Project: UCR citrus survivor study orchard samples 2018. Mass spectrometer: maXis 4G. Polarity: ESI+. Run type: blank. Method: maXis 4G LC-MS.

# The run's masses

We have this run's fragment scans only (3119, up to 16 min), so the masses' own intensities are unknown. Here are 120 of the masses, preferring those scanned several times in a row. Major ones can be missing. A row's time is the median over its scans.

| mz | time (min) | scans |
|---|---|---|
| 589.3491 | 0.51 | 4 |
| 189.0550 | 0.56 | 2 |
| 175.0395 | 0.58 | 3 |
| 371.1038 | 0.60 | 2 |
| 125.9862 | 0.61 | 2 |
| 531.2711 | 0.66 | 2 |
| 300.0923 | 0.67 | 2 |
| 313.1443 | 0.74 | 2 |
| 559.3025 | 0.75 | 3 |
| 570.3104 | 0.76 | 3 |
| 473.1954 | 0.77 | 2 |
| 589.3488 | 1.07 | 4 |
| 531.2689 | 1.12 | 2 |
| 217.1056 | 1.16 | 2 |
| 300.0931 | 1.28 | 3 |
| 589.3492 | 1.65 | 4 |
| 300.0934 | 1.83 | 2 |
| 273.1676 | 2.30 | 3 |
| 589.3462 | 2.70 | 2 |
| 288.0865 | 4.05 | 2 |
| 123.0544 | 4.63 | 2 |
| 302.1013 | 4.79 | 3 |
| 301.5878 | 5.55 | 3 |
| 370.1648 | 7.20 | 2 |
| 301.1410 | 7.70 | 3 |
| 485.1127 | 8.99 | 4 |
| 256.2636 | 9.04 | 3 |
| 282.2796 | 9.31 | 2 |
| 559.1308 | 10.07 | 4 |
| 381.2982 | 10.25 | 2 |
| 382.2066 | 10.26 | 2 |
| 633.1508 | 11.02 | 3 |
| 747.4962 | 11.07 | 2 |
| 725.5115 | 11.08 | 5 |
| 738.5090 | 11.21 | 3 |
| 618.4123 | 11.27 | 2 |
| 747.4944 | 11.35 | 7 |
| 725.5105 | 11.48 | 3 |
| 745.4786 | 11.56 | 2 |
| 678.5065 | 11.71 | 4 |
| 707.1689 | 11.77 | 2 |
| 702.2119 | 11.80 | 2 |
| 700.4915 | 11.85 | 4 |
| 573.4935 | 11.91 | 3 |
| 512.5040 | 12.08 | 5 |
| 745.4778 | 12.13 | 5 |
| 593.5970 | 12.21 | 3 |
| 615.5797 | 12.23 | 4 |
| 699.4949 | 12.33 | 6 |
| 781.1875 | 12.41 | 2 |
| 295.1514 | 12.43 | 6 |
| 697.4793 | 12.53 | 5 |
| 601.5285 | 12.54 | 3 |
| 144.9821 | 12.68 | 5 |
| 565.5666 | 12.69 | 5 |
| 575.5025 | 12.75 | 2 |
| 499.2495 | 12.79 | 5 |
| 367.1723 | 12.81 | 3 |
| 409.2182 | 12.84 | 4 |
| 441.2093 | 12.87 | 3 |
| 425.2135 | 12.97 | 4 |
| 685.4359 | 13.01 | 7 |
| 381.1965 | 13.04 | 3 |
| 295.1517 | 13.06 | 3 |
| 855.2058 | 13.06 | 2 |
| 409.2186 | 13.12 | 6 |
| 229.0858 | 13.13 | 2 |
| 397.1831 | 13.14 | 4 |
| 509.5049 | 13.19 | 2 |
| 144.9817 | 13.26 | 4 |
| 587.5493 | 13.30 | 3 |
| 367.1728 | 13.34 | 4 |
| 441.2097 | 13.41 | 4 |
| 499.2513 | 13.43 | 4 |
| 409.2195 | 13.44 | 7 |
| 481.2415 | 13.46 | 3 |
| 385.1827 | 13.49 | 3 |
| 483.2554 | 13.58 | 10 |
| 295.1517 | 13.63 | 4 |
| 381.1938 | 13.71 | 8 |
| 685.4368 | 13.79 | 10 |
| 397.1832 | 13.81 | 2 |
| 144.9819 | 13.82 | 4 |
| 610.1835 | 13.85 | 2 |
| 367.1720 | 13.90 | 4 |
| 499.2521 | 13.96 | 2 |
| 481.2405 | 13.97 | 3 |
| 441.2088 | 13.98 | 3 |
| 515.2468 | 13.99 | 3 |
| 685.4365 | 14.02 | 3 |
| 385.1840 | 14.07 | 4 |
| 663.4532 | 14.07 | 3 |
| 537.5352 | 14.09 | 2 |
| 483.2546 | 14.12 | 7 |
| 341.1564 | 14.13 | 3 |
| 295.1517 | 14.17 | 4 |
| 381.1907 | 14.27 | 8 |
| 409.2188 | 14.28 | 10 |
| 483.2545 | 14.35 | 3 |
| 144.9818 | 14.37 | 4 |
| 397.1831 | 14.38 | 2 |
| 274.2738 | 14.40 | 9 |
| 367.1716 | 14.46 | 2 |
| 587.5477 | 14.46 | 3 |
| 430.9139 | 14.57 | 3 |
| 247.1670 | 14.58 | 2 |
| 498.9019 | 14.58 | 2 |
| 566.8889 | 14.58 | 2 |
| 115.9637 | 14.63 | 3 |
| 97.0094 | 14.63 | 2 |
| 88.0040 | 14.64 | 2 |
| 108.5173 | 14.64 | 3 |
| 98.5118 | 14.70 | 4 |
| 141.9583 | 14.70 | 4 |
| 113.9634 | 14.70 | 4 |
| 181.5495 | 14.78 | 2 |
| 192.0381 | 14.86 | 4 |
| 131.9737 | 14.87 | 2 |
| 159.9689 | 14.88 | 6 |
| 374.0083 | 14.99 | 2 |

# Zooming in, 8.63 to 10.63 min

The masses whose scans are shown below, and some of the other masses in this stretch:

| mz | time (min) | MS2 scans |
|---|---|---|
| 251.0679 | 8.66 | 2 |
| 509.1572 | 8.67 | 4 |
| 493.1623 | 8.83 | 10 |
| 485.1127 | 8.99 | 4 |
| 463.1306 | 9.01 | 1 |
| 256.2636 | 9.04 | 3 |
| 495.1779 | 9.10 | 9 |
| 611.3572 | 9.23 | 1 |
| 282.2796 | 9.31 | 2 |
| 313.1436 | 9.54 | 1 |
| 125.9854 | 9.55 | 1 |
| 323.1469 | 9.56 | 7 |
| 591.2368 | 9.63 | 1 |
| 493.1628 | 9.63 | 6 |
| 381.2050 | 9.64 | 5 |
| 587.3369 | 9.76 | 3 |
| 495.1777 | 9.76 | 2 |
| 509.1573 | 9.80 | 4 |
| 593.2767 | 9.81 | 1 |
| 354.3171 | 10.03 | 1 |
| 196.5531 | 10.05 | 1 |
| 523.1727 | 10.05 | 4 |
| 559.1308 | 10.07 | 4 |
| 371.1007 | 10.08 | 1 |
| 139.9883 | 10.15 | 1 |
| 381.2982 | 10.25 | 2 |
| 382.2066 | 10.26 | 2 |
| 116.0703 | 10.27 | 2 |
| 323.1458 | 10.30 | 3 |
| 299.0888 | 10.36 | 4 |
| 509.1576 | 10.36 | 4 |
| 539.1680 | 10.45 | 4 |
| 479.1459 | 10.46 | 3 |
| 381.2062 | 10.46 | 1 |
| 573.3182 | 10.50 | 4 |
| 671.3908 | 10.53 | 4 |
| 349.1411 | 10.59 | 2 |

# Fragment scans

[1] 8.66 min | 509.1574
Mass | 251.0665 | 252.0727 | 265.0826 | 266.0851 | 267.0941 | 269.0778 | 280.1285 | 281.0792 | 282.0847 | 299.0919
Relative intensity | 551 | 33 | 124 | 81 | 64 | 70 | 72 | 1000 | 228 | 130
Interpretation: Likely formula C29H26O7 ([M+Na]+, ion C29H26NaO7+). This scan alone may not settle the call.
Peak assignments: 299.0919 C17H15O5+; 269.0778 C14H14NaO4+; 265.0826 C15H14NaO3+; 251.0665 C14H12NaO3+

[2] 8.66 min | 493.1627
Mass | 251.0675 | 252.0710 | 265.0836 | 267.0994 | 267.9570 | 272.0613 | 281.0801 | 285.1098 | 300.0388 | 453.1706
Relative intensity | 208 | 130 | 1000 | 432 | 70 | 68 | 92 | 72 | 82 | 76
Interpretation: Likely formula C29H26O6 ([M+Na]+, ion C29H26NaO6+). This scan alone may not settle the call.
Peak assignments: 453.1706 C29H25O5+ (HNaO lost); 285.1098 C15H18NaO4+; 281.0801 C17H13O4+; 267.0994 C15H16NaO3+; 265.0836 C15H14NaO3+; 251.0675 C14H12NaO3+

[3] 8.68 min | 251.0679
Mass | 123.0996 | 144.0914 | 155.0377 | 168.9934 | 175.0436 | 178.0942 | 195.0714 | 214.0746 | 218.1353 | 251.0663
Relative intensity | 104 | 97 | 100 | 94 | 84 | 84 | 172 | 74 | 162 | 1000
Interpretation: Tentative composition C14H12NaO3+. This scan alone may not settle the call.

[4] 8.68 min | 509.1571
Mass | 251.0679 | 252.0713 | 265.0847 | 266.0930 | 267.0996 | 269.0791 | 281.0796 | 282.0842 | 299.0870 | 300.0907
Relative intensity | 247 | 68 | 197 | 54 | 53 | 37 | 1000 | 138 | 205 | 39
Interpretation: Reads as metal adduct ion.

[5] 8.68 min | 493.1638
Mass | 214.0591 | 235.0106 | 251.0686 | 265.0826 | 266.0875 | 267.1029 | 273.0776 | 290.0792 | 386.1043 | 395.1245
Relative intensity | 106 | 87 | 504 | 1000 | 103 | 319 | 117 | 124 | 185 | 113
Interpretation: Tentative composition C29H26NaO6+. This scan alone may not settle the call.
Peak assignments: 395.1245 C24H20NaO4+ (C5H6O2 lost); 290.0792 C15H14O6+•; 265.0826 C15H14NaO3+; 251.0686 C14H12NaO3+; 214.0591 C11H11NaO3+•

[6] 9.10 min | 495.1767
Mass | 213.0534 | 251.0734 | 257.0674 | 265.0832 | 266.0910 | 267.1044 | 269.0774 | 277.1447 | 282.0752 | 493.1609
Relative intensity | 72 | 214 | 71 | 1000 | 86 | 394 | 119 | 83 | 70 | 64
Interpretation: Formula candidates: C18H31N4O10S+, score 0.09.

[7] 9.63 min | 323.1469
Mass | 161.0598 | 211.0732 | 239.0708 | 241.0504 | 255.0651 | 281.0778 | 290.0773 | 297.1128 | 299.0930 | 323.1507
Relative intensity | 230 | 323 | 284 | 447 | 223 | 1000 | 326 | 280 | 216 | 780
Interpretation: No confident match or formula.

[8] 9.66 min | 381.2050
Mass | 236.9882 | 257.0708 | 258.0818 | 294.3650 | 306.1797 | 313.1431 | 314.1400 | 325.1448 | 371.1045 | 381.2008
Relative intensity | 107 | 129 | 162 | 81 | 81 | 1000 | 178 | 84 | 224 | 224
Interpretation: Tentatively Clausarin, C=CC(C)(C)c1cc2c(O)c3c(c(C(C)(C)C=C)c2oc1=O)OC(C)(C)C=C3 or a related isomer (C24H28O4, [M+H]+). This scan alone may not settle the call.
Chance of each structure for C24H28O4 [M+H]+: Clausarin, C=CC(C)(C)c1cc2c(O)c3c(c(C(C)(C)C=C)c2oc1=O)OC(C)(C)C=C3: 35%; Kinocoumarin, C=CC(C)(C)C1=Cc2c(c(C(C)(C)C=C)c3oc(=O)ccc3c2O)OC1(C)C: 7%; CC(C)=CCc1cc2c(O)c3c(c(CC=C(C)C)c2oc1=O)OC(C)(C)C=C3: 5%; C=CC(C)(C)c1cc2c3c(c4c(c2oc1=O)C(C)(C)C(C)O4)C=CC(C)(C)O3: 3%; other: 50%
Peak assignments: 325.1448 C20H21O4+ (C4H8 lost); 313.1431 C19H21O4+ (C5H8 lost)

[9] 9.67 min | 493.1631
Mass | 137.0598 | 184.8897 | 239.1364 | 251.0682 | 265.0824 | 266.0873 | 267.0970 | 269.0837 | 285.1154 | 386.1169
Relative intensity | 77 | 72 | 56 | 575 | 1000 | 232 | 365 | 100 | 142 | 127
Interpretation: Likely formula C29H26O6 ([M+Na]+, ion C29H26NaO6+). This scan alone may not settle the call.
Peak assignments: 265.0824 C15H14NaO3+; 251.0682 C14H12NaO3+; 137.0598 C8H9O2+

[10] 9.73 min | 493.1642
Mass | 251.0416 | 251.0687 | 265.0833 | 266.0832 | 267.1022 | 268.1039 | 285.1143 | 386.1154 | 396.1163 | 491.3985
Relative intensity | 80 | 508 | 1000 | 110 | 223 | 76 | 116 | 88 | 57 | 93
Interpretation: Likely formula C29H26O6 ([M+Na]+, ion C29H26NaO6+). This scan alone may not settle the call.
Peak assignments: 267.1022 C17H15O3+; 265.0833 C15H14NaO3+

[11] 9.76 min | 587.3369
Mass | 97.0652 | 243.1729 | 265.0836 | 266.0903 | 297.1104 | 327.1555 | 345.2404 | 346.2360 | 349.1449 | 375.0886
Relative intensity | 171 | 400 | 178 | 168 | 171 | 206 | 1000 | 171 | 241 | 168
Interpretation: By mass alone: 97.0652 C6H9O+.

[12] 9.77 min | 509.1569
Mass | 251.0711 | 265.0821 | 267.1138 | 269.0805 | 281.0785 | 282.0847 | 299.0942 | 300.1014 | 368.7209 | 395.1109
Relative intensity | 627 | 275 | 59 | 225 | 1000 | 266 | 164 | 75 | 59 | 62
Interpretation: Reads as metal adduct ion.

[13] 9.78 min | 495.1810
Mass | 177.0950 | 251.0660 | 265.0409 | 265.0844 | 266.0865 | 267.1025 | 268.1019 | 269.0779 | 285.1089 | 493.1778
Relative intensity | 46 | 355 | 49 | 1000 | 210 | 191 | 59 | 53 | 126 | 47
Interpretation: Formula candidates: C19H31N2O13+, score 0.26.

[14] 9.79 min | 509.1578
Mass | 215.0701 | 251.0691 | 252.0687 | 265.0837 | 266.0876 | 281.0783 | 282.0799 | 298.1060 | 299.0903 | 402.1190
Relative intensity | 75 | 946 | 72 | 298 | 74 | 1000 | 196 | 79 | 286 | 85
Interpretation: Likely formula C29H26O7 ([M+Na]+, ion C29H26NaO7+). This scan alone may not settle the call.
Peak assignments: 281.0783 C15H14NaO4+; 265.0837 C15H14NaO3+; 215.0701 C13H11O3+

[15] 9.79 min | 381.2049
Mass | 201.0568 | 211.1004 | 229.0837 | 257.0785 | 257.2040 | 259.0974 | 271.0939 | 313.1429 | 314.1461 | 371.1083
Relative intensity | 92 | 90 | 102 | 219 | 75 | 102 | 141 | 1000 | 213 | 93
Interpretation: Likely formula C24H28O4 ([M+H]+, ion C24H29O4+). Likely class: Coumarins and derivatives. This scan alone may not settle the call.
Chance of each structure for C24H28O4 [M+H]+: Ponfolin, C=CC(C)(C)Oc1c2c(c(C(C)(C)C=C)c3oc(=O)ccc13)OC(C)(C)C=C2: 39%; Clausarin, C=CC(C)(C)c1cc2c(O)c3c(c(C(C)(C)C=C)c2oc1=O)OC(C)(C)C=C3: 5%; other: 56%
Peak assignments: 313.1429 C19H21O4+ (C5H8 lost); 259.0974 C15H15O4+

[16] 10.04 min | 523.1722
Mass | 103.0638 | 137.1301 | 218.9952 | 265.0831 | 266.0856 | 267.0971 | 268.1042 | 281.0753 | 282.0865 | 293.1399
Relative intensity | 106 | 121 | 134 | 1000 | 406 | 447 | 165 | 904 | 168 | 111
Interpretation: Formula candidates: C22H32N2NaO9S+, score 0.11.

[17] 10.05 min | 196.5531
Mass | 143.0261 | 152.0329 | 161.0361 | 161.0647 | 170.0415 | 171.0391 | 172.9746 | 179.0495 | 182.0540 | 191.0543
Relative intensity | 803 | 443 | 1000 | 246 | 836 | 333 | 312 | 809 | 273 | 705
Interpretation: Not annotated.

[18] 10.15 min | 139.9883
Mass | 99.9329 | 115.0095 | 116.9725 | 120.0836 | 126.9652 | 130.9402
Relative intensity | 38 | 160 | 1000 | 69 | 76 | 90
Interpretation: Reads as inorganic or metal-containing ion.

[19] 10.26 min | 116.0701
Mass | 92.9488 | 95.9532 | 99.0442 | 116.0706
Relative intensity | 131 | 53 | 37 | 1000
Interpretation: Tentative composition C5H10NO2+. This scan alone may not settle the call.

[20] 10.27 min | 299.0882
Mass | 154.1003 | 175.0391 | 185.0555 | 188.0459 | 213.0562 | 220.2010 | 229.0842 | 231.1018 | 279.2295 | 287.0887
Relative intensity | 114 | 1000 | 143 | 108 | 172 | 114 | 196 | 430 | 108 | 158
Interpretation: Unknown.

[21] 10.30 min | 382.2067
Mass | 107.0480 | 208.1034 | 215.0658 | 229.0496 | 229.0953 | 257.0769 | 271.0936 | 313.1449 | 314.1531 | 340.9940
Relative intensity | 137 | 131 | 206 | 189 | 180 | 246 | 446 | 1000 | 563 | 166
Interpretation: No confident match or formula.

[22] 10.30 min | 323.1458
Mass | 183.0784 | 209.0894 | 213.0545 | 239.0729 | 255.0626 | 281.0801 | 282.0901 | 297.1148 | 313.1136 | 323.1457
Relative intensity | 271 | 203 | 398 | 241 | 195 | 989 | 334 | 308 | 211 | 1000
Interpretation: No annotation.

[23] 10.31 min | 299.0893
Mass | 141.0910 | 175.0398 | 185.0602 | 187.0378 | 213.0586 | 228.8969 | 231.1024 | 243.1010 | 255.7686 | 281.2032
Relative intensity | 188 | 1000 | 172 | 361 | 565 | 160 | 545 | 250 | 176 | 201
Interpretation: By mass alone: 141.0910 C8H13O2+.

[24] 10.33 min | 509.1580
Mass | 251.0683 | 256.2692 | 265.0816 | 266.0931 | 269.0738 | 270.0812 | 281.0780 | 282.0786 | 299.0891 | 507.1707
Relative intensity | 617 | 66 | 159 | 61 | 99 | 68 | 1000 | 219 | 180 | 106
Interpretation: Reads as metal adduct ion.

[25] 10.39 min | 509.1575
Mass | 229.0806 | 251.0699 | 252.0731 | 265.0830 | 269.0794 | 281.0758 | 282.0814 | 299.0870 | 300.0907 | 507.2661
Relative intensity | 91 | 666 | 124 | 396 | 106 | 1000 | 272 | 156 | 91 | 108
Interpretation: Reads as metal adduct ion.

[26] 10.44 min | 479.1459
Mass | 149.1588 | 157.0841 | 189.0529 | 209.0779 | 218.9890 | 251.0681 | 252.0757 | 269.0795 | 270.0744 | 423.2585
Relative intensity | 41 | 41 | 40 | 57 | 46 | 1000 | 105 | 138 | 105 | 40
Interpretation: Composition C28H24NaO6+; not identified further. This scan alone may not settle the call.
Peak assignments: 252.0757 C14H13NaO3+•; 251.0681 C14H12NaO3+; 209.0779 C9H14NaO4+; 189.0529 C9H10NaO3+

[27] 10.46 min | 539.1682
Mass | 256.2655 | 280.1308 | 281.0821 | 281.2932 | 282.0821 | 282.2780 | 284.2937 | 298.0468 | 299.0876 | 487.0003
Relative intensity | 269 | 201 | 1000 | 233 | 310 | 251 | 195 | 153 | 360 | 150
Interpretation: Tentative composition C30H28NaO8+. This scan alone may not settle the call.

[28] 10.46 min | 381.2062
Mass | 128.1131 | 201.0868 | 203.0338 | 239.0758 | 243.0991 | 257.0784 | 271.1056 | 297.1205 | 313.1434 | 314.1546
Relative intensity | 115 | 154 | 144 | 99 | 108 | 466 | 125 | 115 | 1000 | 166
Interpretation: Tentative composition C24H29O4+.

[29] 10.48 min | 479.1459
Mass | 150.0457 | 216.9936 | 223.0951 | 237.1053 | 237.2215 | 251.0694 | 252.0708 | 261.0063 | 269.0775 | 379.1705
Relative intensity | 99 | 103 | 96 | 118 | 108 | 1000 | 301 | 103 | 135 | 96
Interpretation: Composition C28H24NaO6+; not identified further. This scan alone may not settle the call.
Peak assignments: 269.0775 C14H14NaO4+; 251.0694 C16H11O3+

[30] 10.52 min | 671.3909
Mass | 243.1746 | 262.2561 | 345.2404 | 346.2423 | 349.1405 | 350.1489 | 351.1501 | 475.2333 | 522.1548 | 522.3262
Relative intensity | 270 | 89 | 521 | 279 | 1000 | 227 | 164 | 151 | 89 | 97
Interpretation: Tentative composition C38H51N6O5+.
Peak assignments: 475.2333 C27H31N4O4+; 351.1501 C24H19N2O+; 350.1489 C20H20N3O3+; 349.1405 C18H17N6O2+; 243.1746 C17H23O+

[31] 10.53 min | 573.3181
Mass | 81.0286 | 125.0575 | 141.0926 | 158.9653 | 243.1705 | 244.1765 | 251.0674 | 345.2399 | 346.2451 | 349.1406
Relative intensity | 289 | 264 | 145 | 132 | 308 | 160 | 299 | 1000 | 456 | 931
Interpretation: No annotation.

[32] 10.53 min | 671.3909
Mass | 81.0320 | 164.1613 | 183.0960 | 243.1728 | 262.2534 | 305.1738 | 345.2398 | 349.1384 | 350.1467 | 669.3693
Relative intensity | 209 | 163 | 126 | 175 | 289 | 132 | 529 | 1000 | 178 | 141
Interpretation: Likely formula C38H50N6O5 ([M+H]+, ion C38H51N6O5+). This scan alone may not settle the call.
Peak assignments: 350.1467 C15H20N5O5+; 349.1384 C15H19N5O5+•; 305.1738 C18H25O4+; 262.2534 C18H32N+; 81.0320 C3H3N3+•

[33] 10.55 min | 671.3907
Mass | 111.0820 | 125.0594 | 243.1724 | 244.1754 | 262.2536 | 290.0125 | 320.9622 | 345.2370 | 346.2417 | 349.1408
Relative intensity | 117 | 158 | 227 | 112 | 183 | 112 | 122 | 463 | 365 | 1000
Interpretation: Likely formula C38H50N6O5 ([M+H]+, ion C38H51N6O5+). This scan alone may not settle the call.
Peak assignments: 349.1408 C18H17N6O2+; 346.2417 C24H30N2+•; 345.2370 C17H33N2O5+; 262.2536 C18H32N+; 243.1724 C15H21N3+•; 125.0594 C7H9O2+

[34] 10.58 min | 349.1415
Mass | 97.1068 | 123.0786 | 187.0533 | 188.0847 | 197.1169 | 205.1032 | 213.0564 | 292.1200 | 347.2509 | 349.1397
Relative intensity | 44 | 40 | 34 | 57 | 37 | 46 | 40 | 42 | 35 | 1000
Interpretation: Composition C20H22NaO4+; not identified further. Another ion of the same compound would help confirm this.

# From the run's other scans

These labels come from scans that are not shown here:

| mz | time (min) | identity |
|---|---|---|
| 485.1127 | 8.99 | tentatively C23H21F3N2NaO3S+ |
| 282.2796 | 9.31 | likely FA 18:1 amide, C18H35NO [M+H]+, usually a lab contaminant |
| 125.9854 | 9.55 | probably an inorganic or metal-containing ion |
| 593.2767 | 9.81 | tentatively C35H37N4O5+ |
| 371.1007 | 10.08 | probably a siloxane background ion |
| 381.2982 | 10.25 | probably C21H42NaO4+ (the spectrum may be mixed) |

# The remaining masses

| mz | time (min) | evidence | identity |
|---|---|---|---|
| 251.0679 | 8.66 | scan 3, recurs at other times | tentatively C14H12NaO3+ (perhaps background, or a peak's tail) |
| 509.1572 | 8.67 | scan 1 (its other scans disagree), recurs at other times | probably C29H26O7 [M+Na]+ (perhaps background, or a peak's tail) |
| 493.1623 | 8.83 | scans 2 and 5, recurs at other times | probably C29H26O6 [M+Na]+ (perhaps background, or a peak's tail) |
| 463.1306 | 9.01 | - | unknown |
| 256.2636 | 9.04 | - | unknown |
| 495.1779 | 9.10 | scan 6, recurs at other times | unknown (perhaps background, or a peak's tail) |
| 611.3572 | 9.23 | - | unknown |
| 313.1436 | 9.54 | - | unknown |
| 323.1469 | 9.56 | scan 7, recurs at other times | unknown (perhaps background, or a peak's tail) |
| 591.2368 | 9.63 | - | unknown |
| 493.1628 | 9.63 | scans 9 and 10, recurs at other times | probably C29H26O6 [M+Na]+ (perhaps background, or a peak's tail) |
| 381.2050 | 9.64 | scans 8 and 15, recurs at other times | tentatively Clausarin or an isomer, C24H28O4 [M+H]+ (perhaps background, or a peak's tail) |
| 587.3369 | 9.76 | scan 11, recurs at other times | unknown (perhaps background, or a peak's tail) |
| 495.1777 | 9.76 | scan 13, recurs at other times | unknown (perhaps background, or a peak's tail) |
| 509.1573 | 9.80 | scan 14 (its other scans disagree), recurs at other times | probably C29H26O7 [M+Na]+ (perhaps background, or a peak's tail) |
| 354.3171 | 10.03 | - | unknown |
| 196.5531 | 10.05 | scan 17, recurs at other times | unknown (perhaps background, or a peak's tail) |
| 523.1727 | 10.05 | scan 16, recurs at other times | unknown (perhaps background, or a peak's tail) |
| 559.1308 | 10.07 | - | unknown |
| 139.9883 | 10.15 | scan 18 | probably an inorganic or metal-containing ion |
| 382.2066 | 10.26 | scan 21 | unknown |
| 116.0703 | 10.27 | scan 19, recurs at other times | tentatively C5H10NO2+ (perhaps background, or a peak's tail) |
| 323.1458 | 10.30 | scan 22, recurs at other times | unknown (perhaps background, or a peak's tail) |
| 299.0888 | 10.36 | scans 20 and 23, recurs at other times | unknown (perhaps background, or a peak's tail) |
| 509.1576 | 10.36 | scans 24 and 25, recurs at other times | probably a metal adduct ion (perhaps background, or a peak's tail) |
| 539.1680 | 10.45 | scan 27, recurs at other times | tentatively C30H28NaO8+ (perhaps background, or a peak's tail) |
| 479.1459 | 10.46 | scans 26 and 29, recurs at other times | probably C28H24NaO6+ (perhaps background, or a peak's tail) |
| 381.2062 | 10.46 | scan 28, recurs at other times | tentatively C24H29O4+ (perhaps background, or a peak's tail) |
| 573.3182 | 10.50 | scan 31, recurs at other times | unknown (perhaps background, or a peak's tail) |
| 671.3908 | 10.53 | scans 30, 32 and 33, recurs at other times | probably C38H50N6O5 [M+H]+ (perhaps background, or a peak's tail) |
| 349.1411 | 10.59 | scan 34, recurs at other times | probably C20H22NaO4+ (perhaps background, or a peak's tail) |